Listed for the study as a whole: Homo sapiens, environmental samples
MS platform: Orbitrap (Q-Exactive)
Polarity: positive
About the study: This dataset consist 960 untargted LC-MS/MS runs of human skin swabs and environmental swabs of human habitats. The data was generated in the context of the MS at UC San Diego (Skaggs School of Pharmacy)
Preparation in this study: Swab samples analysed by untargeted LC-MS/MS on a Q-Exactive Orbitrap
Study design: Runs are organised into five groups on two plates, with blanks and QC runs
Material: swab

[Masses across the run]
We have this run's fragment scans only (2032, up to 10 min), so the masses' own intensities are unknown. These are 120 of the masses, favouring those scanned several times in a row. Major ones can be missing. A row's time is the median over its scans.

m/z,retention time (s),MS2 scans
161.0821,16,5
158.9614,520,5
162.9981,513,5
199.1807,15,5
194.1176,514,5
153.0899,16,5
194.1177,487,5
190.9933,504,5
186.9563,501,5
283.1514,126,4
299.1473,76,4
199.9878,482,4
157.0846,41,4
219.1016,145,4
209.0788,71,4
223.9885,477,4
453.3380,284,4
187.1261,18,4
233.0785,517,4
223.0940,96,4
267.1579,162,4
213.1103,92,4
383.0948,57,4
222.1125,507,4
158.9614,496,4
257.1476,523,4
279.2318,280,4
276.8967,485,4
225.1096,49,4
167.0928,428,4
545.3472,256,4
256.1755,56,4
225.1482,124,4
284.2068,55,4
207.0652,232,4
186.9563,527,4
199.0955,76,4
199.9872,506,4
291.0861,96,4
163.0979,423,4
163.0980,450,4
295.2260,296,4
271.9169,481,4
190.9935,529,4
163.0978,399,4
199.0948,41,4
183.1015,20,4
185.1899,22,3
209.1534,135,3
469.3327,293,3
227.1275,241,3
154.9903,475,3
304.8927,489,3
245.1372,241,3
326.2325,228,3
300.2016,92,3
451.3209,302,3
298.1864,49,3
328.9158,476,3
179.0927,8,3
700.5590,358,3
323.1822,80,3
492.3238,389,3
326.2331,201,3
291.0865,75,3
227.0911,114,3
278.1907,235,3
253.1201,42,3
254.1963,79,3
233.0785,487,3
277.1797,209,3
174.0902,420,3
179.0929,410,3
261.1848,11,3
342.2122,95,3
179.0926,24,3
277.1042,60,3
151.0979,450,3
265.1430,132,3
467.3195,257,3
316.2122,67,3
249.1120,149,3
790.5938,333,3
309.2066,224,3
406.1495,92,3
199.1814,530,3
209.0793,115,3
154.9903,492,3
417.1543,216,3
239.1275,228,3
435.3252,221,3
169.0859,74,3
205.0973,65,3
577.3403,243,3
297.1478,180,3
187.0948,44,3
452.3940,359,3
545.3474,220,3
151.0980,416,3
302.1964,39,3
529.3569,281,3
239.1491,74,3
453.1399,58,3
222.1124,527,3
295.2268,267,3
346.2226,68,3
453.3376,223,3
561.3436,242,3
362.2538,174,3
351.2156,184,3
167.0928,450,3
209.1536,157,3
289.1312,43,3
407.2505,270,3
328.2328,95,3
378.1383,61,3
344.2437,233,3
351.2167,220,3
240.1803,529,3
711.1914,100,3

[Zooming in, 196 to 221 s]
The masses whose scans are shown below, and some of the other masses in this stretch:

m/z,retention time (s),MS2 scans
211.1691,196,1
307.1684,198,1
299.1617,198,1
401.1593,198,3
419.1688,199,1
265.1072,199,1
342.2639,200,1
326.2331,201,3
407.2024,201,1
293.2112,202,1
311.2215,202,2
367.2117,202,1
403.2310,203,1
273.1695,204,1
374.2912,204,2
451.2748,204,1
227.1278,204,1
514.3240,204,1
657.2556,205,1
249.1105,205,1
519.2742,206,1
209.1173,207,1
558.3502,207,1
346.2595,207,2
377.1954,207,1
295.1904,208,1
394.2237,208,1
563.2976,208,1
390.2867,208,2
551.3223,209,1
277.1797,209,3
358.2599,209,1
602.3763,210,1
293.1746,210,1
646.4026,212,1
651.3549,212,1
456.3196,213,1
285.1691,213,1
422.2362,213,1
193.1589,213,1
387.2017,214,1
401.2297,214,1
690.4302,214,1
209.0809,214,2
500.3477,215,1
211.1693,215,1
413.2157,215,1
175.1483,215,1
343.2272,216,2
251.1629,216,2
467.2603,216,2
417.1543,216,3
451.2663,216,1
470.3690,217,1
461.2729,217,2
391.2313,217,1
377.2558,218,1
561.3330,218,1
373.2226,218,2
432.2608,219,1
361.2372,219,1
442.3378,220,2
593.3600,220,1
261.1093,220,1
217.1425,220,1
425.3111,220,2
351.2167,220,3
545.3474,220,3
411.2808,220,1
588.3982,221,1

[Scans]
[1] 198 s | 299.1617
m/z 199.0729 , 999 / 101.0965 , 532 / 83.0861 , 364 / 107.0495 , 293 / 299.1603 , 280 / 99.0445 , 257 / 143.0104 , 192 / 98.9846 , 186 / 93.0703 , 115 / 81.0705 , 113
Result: [M+H]+ of C12H27O6P; best candidate, uncertain: Bis(2-butoxyethyl) hydrogen phosphate, CCCCOCCOP(=O)(O)OCCOCCCC. Confidence 0.59.
Structure candidates for C12H27O6P [M+H]+, most likely first: Bis(2-butoxyethyl) hydrogen phosphate, CCCCOCCOP(=O)(O)OCCOCCCC: 0.59; something else: 0.41
Peak formulas, by exact mass: 299.1603: precursor; 199.0729: C6H16O5P+; 143.0104: C2H8O5P+; 107.0495: C7H7O+; 101.0965: C6H13O+; 99.0445: C5H7O2+; 98.9846: H4O4P+; 93.0703: C7H9+; 83.0861: C6H11+; 81.0705: C6H9+

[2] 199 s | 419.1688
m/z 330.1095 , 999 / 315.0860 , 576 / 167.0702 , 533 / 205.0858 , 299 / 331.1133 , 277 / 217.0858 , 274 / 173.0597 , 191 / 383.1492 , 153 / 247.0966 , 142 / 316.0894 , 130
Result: [M+H]+ of C22H26O8; probably syringaresinol, COc1cc(C2OCC3C(c4cc(OC)c(O)c(OC)c4)OCC23)cc(OC)c1O or a near isomer. Confidence 0.79.
Structure candidates for C22H26O8 [M+H]+, most likely first: syringaresinol, COc1cc(C2OCC3C(c4cc(OC)c(O)c(OC)c4)OCC23)cc(OC)c1O: 0.33; something else: 0.67
Peak formulas, by exact mass: 383.1492: C22H23O6+; 330.1095: C18H18O6+•; 315.0860: C17H15O6+; 247.0966: C14H15O4+; 217.0858: C13H13O3+; 205.0858: C12H13O3+; 173.0597: C11H9O2+; 167.0702: C9H11O3+

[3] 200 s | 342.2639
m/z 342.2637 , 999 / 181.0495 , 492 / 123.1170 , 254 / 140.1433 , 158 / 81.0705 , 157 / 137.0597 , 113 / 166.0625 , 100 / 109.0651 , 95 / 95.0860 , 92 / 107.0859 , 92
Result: Best ion formula, uncertain: C19H36NO4+. Confidence 0.58.
Peak formulas, by exact mass: 342.2637: precursor; 166.0625: C9H10O3+•; 140.1433: C9H18N+; 137.0597: C8H9O2+; 123.1170: C9H15+; 109.0651: C7H9O+; 107.0859: C8H11+; 95.0860: C7H11+; 81.0705: C6H9+

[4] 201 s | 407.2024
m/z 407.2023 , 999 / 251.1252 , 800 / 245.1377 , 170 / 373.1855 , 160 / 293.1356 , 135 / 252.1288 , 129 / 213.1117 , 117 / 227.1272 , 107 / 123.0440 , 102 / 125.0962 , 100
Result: Formula candidates: C17H31N2O9+ 0.70. If right, neutral C17H30N2O9, [M+H]+. Under C17H31N2O9+: assigned product ions: 293.1356 C11H21N2O7+, 251.1252 C9H19N2O6+, 245.1377 C12H21O5+, 227.1272 C12H19O4+, 213.1117 C11H17O4+, 123.0440 C7H7O2+. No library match.

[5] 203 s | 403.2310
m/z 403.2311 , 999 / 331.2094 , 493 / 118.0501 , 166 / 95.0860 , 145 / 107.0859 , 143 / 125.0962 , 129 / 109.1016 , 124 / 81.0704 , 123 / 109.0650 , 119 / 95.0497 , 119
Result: Best ion formula, uncertain: C20H35O8+. This scan alone may not settle the call. Confidence 0.62.
Peak formulas, by exact mass: 403.2311: precursor; 109.1016: C8H13+; 109.0650: C7H9O+; 107.0859: C8H11+; 95.0860: C7H11+; 95.0497: C6H7O+; 81.0704: C6H9+

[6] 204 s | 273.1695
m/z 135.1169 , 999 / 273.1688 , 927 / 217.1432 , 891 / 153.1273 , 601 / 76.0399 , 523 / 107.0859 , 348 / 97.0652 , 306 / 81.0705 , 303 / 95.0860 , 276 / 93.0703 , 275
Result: Likely formula C14H24O5 ([M+H]+, ion C14H25O5+). This scan alone may not settle the call. Confidence 0.81.
Peak formulas, by exact mass: 273.1688: precursor; 217.1432: C11H21O4+; 153.1273: C10H17O+; 135.1169: C10H15+; 107.0859: C8H11+; 97.0652: C6H9O+; 95.0860: C7H11+; 93.0703: C7H9+; 81.0705: C6H9+

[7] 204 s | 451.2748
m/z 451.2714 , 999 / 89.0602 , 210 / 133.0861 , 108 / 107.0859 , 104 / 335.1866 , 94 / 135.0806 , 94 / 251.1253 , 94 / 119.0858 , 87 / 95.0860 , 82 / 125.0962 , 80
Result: By mass alone: 119.0858 C9H11+, 107.0859 C8H11+, 95.0860 C7H11+, 89.0602 C4H9O2+. Often a marker: 89.0602 (polyethylene glycol unit); isomers are possible. Formula candidates: C19H39N4O8+ 0.25. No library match.

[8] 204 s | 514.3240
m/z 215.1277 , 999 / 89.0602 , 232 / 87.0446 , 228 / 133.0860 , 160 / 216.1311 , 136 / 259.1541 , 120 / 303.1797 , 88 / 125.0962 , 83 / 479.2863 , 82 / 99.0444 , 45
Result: Likely formula C23H44O11 ([M+NH4]+, ion C23H48NO11+). Confidence 0.79.
Peak formulas, by exact mass: 479.2863: C23H43O10+; 259.1541: C13H23O5+; 215.1277: C11H19O4+; 99.0444: C5H7O2+; 89.0602: C4H9O2+; 87.0446: C4H7O2+

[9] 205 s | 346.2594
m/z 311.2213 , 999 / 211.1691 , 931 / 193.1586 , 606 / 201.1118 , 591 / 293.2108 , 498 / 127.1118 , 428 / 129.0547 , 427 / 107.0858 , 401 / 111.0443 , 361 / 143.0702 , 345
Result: Likely formula C18H32O5 ([M+NH4]+, ion C18H36NO5+). This scan alone may not settle the call. Confidence 0.92.
Peak formulas, by exact mass: 311.2213: C18H31O4+; 293.2108: C18H29O3+; 211.1691: C13H23O2+; 201.1118: C10H17O4+; 143.0702: C7H11O3+; 129.0547: C6H9O3+; 127.1118: C8H15O+; 111.0443: C6H7O2+; 107.0858: C8H11+

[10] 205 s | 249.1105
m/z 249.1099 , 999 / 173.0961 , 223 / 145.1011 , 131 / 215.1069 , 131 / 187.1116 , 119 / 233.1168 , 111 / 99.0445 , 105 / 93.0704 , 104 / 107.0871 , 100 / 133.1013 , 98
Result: Likely formula C12H18O4 ([M+Na]+, ion C12H18NaO4+). This scan alone may not settle the call. Confidence 0.88.
Peak formulas, by exact mass: 249.1099: precursor; 173.0961: C12H13O+; 145.1011: C11H13+; 99.0445: C5H7O2+; 93.0704: C7H9+

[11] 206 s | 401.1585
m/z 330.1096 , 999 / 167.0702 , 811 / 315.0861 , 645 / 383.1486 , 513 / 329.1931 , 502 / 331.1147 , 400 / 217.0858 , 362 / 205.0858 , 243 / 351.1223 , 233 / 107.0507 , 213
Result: Appears at about the same time as scan 2, and together they fit one molecule, C22H26O8, as [M+H]+ there and [M+H-H2O]+ here. That would make the ion C22H25O7+.
Peak formulas, by exact mass: 383.1486: C22H23O6+; 351.1223: C21H19O5+; 330.1096: C18H18O6+•; 315.0861: C17H15O6+; 217.0858: C13H13O3+; 205.0858: C12H13O3+; 167.0702: C9H11O3+

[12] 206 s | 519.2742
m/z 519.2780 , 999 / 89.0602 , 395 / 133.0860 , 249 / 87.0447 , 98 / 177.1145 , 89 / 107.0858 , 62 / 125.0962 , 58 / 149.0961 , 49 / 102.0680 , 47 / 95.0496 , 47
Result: By mass alone: 107.0858 C8H11+, 95.0496 C6H7O+, 89.0602 C4H9O2+, 87.0447 C4H7O2+. Often a marker: 89.0602 (polyethylene glycol unit); isomers are possible. No formula scored well. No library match.

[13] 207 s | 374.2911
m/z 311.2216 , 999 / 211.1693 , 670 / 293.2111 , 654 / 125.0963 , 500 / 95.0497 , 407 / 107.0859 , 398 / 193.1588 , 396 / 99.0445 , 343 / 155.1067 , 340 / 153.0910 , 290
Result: Best ion formula, uncertain: C20H40NO5+. This scan alone may not settle the call. Confidence 0.83.
Peak formulas, by exact mass: 311.2216: C18H31O4+; 293.2111: C18H29O3+; 211.1693: C13H23O2+; 193.1588: C13H21O+; 155.1067: C9H15O2+; 153.0910: C9H13O2+; 107.0859: C8H11+; 99.0445: C5H7O2+; 95.0497: C6H7O+

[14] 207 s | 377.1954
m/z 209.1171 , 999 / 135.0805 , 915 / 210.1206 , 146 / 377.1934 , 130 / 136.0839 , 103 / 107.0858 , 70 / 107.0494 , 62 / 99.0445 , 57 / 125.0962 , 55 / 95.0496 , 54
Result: [M+H]+ of C21H28O6; best candidate, uncertain: Bisphenol A bis(2,3-dihydroxypropyl) ether, CC(C)(c1ccc(OCC(O)CO)cc1)c1ccc(OCC(O)CO)cc1. Confidence 0.53. Likely class: Benzene and substituted derivatives.
Structure candidates for C21H28O6 [M+H]+, most likely first: Bisphenol A bis(2,3-dihydroxypropyl) ether, CC(C)(c1ccc(OCC(O)CO)cc1)c1ccc(OCC(O)CO)cc1: 0.53; CC(C)(c1ccccc1OCC(O)CO)c1ccccc1OCC(O)CO: 0.04; something else: 0.43
Peak formulas, by exact mass: 377.1934: precursor; 209.1171: C12H17O3+; 107.0858: C8H11+; 107.0494: C7H7O+; 99.0445: C5H7O2+; 95.0496: C6H7O+

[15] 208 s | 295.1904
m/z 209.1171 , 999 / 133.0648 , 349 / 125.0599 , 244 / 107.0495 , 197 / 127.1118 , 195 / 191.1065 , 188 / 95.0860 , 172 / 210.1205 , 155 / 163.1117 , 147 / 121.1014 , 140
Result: Likely formula C17H26O4 ([M+H]+, ion C17H27O4+). Confidence 0.89.
Peak formulas, by exact mass: 209.1171: C12H17O3+; 191.1065: C12H15O2+; 163.1117: C11H15O+; 133.0648: C9H9O+; 127.1118: C8H15O+; 125.0599: C7H9O2+; 121.1014: C9H13+; 107.0495: C7H7O+; 95.0860: C7H11+

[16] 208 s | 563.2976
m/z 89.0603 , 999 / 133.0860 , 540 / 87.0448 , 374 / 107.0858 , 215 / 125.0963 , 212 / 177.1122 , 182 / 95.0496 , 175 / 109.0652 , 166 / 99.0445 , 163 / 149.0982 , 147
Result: By mass alone: 109.0652 C7H9O+, 107.0858 C8H11+, 99.0445 C5H7O2+, 95.0496 C6H7O+, 89.0603 C4H9O2+, 87.0448 C4H7O2+. Often a marker: 89.0603 (polyethylene glycol unit); isomers are possible. No formula scored well. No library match.

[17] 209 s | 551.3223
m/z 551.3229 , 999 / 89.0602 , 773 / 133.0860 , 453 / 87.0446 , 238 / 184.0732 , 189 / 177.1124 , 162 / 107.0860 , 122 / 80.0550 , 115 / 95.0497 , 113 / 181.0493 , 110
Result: Formula candidates: C30H47O9+ 0.85. Under C30H47O9+: fragment formulas: 181.0493 C9H9O4+, 177.1124 C8H17O4+, 107.0860 C8H11+, 95.0497 C6H7O+, 89.0602 C4H9O2+, 87.0446 C4H7O2+. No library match.

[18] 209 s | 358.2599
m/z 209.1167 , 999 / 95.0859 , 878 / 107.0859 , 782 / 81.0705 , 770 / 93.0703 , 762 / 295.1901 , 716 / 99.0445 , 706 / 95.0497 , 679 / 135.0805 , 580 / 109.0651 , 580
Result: Best ion formula, uncertain: C19H36NO5+. Confidence 0.59.
Peak formulas, by exact mass: 295.1901: C17H27O4+; 109.0651: C7H9O+; 107.0859: C8H11+; 99.0445: C5H7O2+; 95.0859: C7H11+; 95.0497: C6H7O+; 93.0703: C7H9+; 81.0705: C6H9+

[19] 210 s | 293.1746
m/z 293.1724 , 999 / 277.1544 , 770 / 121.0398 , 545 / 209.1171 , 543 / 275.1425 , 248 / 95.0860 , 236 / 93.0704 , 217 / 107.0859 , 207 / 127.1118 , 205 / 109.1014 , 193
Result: By mass alone: 109.1014 C8H13+, 107.0859 C8H11+, 95.0860 C7H11+, 93.0704 C7H9+. No formula scored well. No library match.

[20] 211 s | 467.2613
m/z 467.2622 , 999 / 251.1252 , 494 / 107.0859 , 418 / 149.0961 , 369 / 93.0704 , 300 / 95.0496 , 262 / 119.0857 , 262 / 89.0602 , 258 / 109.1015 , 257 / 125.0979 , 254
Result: Likely formula C23H40O8 ([M+Na]+, ion C23H40NaO8+). This scan alone may not settle the call. Confidence 0.90.
Peak formulas, by exact mass: 467.2622: precursor; 251.1252: C12H20NaO4+; 149.0961: C10H13O+; 119.0857: C9H11+; 109.1015: C8H13+; 107.0859: C8H11+; 95.0496: C6H7O+; 93.0704: C7H9+; 89.0602: C4H9O2+

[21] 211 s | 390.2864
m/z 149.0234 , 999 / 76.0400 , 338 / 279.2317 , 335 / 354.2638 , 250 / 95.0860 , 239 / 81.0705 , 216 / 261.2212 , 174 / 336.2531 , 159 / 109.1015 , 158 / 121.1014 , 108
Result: Likely formula C20H39NO6 ([M+H]+, ion C20H40NO6+). This scan alone may not settle the call. Confidence 0.86.
Structure candidates for C20H39NO6 [M+H]+, most likely first: O=C(O)CNC(=O)CCCCCCCC(O)C(O)CCCCCCCCO (in silico): 0.10; something else: 0.90
Peak formulas, by exact mass: 354.2638: C20H36NO4+; 336.2531: C20H34NO3+; 279.2317: C18H31O2+; 261.2212: C18H29O+; 149.0234: C8H5O3+; 121.1014: C9H13+; 109.1015: C8H13+; 95.0860: C7H11+; 81.0705: C6H9+; 76.0400: C2H6NO2+

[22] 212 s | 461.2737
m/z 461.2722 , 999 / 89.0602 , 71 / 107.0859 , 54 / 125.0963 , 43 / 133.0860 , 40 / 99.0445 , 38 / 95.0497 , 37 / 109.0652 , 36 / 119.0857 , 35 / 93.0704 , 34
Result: Best ion formula, uncertain: C21H42NaO9+. This ion alone may not settle the call. Confidence 0.65.
Peak formulas, by exact mass: 461.2722: precursor; 119.0857: C9H11+; 109.0652: C7H9O+; 107.0859: C8H11+; 99.0445: C5H7O2+; 95.0497: C6H7O+; 93.0704: C7H9+; 89.0602: C4H9O2+

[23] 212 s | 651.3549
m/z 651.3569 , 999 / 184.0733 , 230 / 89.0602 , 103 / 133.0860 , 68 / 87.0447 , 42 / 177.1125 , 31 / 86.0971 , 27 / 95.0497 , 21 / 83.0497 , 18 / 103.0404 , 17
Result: By mass alone: 95.0497 C6H7O+, 89.0602 C4H9O2+, 87.0447 C4H7O2+, 86.0971 C5H12N+, 83.0497 C5H7O+. Often a marker: 89.0602 (polyethylene glycol unit); isomers are possible. No formula scored well. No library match.

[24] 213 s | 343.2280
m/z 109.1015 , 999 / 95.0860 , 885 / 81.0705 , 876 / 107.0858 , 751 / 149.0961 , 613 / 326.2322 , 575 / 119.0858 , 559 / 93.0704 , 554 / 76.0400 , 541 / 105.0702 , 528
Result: Best ion formula, uncertain: C22H31O3+. This scan alone may not settle the call. Confidence 0.67.
Peak formulas, by exact mass: 149.0961: C10H13O+; 119.0858: C9H11+; 109.1015: C8H13+; 107.0858: C8H11+; 105.0702: C8H9+; 95.0860: C7H11+; 93.0704: C7H9+; 81.0705: C6H9+

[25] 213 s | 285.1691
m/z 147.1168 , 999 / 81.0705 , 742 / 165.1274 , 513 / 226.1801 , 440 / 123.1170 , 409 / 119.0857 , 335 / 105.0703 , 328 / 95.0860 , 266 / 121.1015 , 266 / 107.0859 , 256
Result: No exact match. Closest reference: FA 12:2;O2 ([M+H]+ 229.1434), shifted by +56.0262 (+C3H4O). Formula C15H24O5, [M+H]+. The scaffold is a hypothesis.
Peak formulas, by exact mass: 165.1274: C11H17O+; 147.1168: C11H15+; 123.1170: C9H15+; 121.1015: C9H13+; 119.0857: C9H11+; 107.0859: C8H11+; 105.0703: C8H9+; 95.0860: C7H11+; 81.0705: C6H9+

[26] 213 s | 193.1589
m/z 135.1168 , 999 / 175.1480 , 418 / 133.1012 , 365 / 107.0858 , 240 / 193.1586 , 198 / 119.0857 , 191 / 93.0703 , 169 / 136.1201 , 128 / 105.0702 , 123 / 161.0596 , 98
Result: Likely formula C13H20O ([M+H]+, ion C13H21O+). Confidence 0.80.
Structure candidates for C13H20O [M+H]+, most likely first: Ionone, CC(=O)C=CC1C(C)=CCCC1(C)C: 0.10; 1-(3-methyl-6-prop-1-en-2-ylcyclohex-2-en-1-yl)propan-2-one, C=C(C)C1CCC(C)=CC1CC(C)=O: 0.05; pseudoionone, CC(=O)C=CC=C(C)CCC=C(C)C: 0.04; something else: 0.81
Peak formulas, by exact mass: 193.1586: precursor; 175.1480: C13H19+; 135.1168: C10H15+; 119.0857: C9H11+; 107.0858: C8H11+; 105.0702: C8H9+; 93.0703: C7H9+

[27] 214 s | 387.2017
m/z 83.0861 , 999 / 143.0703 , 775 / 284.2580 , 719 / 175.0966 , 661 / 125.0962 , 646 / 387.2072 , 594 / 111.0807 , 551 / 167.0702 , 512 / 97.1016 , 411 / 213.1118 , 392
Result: By mass alone: 111.0807 C7H11O+, 97.1016 C7H13+, 83.0861 C6H11+. No formula scored well. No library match.

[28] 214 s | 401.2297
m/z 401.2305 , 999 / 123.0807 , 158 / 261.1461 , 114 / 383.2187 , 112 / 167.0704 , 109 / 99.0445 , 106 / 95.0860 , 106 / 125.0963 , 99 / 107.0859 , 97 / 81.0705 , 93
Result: Likely formula C22H34O5 ([M+Na]+, ion C22H34NaO5+). This ion alone may not settle the call. Confidence 0.72.
Peak formulas, by exact mass: 401.2305: precursor; 383.2187: C22H32NaO4+; 261.1461: C14H22NaO3+; 167.0704: C9H11O3+; 107.0859: C8H11+; 99.0445: C5H7O2+; 95.0860: C7H11+; 81.0705: C6H9+

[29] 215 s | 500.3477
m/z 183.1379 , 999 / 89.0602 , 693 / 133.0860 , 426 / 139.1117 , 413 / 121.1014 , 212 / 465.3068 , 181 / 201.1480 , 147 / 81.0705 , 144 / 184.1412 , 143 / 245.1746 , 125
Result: By mass alone: 121.1014 C9H13+, 89.0602 C4H9O2+, 81.0705 C6H9+. Often a marker: 89.0602 (polyethylene glycol unit); isomers are possible. No formula scored well. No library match.

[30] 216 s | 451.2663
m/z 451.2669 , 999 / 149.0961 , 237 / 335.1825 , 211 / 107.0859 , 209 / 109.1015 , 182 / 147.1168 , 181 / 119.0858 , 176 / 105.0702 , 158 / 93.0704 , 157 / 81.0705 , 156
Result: By mass alone: 147.1168 C11H15+, 119.0858 C9H11+, 109.1015 C8H13+, 107.0859 C8H11+, 105.0702 C8H9+, 93.0704 C7H9+, 81.0705 C6H9+. Formula candidates: C23H40NaO7+ 0.21. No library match.

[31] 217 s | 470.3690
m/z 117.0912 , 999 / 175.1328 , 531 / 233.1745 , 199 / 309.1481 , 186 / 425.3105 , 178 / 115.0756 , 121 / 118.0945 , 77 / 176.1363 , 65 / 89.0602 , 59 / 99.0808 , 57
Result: Likely formula C23H48O8 ([M+NH4]+, ion C23H52NO8+). Confidence 0.78.
Structure candidates for C23H48O8 [M+NH4]+, most likely first: CCOCC(C)OCC(C)OCC(C)OCC(C)OCC(C)OCC(C)OCC(C)O: 0.37; CCOC(C)COC(C)COC(C)COC(C)COC(C)COC(C)COC(C)CO: 0.09; something else: 0.54
Peak formulas, by exact mass: 425.3105: C21H45O8+; 233.1745: C12H25O4+; 175.1328: C9H19O3+; 117.0912: C6H13O2+; 115.0756: C6H11O2+; 99.0808: C6H11O+; 89.0602: C4H9O2+

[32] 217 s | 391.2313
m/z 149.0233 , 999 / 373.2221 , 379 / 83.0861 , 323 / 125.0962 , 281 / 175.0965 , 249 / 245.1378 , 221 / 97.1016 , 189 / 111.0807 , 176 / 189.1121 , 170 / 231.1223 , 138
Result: Best ion formula, uncertain: C19H35O8+.
Peak formulas, by exact mass: 373.2221: C19H33O7+; 245.1378: C12H21O5+; 231.1223: C11H19O5+; 189.1121: C9H17O4+; 175.0965: C8H15O4+; 149.0233: C8H5O3+; 111.0807: C7H11O+; 97.1016: C7H13+; 83.0861: C6H11+

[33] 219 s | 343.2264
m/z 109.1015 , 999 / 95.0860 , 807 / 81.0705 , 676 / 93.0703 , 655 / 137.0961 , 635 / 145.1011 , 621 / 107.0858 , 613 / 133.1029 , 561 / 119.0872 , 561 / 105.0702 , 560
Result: Composition C22H31O3+; not identified further. Confidence 0.99.
Peak formulas, by exact mass: 145.1011: C11H13+; 137.0961: C9H13O+; 109.1015: C8H13+; 107.0858: C8H11+; 105.0702: C8H9+; 95.0860: C7H11+; 93.0703: C7H9+; 81.0705: C6H9+

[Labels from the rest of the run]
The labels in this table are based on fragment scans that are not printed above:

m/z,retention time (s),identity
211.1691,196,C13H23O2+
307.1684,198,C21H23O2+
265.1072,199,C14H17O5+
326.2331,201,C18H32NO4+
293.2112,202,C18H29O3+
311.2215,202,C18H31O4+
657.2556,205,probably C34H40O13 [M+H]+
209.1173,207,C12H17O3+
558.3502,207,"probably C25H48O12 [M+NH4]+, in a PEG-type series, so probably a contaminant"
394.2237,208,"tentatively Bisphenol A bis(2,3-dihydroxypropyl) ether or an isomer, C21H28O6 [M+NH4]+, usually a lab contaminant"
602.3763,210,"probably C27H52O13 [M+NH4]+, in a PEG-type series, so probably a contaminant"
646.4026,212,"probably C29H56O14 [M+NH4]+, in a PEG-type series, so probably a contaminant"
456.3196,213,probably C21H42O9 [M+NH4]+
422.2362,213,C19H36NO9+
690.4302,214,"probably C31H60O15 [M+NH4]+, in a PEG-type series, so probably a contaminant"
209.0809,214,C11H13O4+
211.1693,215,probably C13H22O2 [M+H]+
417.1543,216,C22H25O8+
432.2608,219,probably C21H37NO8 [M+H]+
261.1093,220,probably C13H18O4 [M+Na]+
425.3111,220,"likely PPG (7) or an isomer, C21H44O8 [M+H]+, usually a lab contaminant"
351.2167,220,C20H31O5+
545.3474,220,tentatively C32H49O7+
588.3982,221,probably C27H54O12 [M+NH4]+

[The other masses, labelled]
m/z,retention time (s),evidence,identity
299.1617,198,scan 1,"tentatively Bis(2-butoxyethyl) hydrogen phosphate, C12H27O6P [M+H]+, usually a lab contaminant"
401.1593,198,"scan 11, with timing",probably [M+H-H2O]+ of the molecule that gives 419.1688 (likely syringaresinol or an isomer)
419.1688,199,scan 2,"likely syringaresinol or an isomer, C22H26O8 [M+H]+"
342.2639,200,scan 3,tentatively C19H36NO4+
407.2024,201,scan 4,unknown
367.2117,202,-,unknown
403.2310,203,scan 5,tentatively C20H35O8+
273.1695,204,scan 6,probably C14H24O5 [M+H]+
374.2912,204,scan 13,tentatively C20H40NO5+
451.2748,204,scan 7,unknown
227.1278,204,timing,probably [M+H]+ of the molecule that gives 249.1105 (C12H18O4)
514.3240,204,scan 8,"probably C23H44O11 [M+NH4]+, in a PEG-type series, so probably a contaminant"
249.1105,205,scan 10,probably C12H18O4 [M+Na]+
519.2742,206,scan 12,unknown
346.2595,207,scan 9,probably C18H32O5 [M+NH4]+
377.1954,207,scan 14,"tentatively Bisphenol A bis(2,3-dihydroxypropyl) ether, C21H28O6 [M+H]+, usually a lab contaminant"
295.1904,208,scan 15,probably C17H26O4 [M+H]+
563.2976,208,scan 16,unknown
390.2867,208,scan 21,probably C20H39NO6 [M+H]+
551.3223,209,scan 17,unknown
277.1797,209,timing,probably [M+H-H2O]+ of the molecule that gives 295.1904 (C17H26O4)
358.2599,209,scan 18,tentatively C19H36NO5+
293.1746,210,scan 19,unknown
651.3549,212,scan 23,unknown
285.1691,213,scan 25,probably C15H24O5 [M+H]+
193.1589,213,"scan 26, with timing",probably [M+H-H2O]+ of the molecule that gives 211.1693 (C13H22O2)
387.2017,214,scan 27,unknown
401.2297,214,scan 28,probably C22H34O5 [M+Na]+
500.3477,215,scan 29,unknown
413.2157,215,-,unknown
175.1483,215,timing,probably [M+H-2H2O]+ of the molecule that gives 211.1693 (C13H22O2)
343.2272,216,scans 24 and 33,tentatively C22H31O3+
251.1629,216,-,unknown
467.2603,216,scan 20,probably C23H40O8 [M+Na]+
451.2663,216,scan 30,unknown
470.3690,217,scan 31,probably C23H48O8 [M+NH4]+
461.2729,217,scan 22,tentatively C21H42NaO9+
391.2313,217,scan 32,tentatively C19H35O8+
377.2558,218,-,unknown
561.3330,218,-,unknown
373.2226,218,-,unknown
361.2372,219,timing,probably [M+H-H2O]+ of the molecule that gives 401.2297 (C22H34O5)
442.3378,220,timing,"probably [M+NH4]+ of the molecule that gives 425.3111 (likely PPG (7) or an isomer), usually a lab contaminant"
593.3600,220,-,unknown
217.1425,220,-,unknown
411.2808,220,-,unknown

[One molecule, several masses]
- At 199 s, 2 masses probably come from one molecule, likely syringaresinol or an isomer (C22H26O8): 419.1688 [M+H]+ and 401.1593 [M+H-H2O]+.
- At 205 s, 2 masses probably come from one molecule, C12H18O4: 249.1105 [M+Na]+ and 227.1278 [M+H]+.
- At 208 s, 2 masses probably come from one molecule, C17H26O4: 295.1904 [M+H]+ and 277.1797 [M+H-H2O]+.
- At 214 s, 2 masses probably come from one molecule, C22H34O5: 401.2297 [M+Na]+ and 361.2372 [M+H-H2O]+.
- At 215 s, 3 masses probably come from one molecule, C13H22O2: 211.1693 [M+H]+, 193.1589 [M+H-H2O]+ and 175.1483 [M+H-2H2O]+.
- At 220 s, 2 masses probably come from one molecule, likely PPG (7) or an isomer (C21H44O8), usually a lab contaminant: 425.3111 [M+H]+ and 442.3378 [M+NH4]+.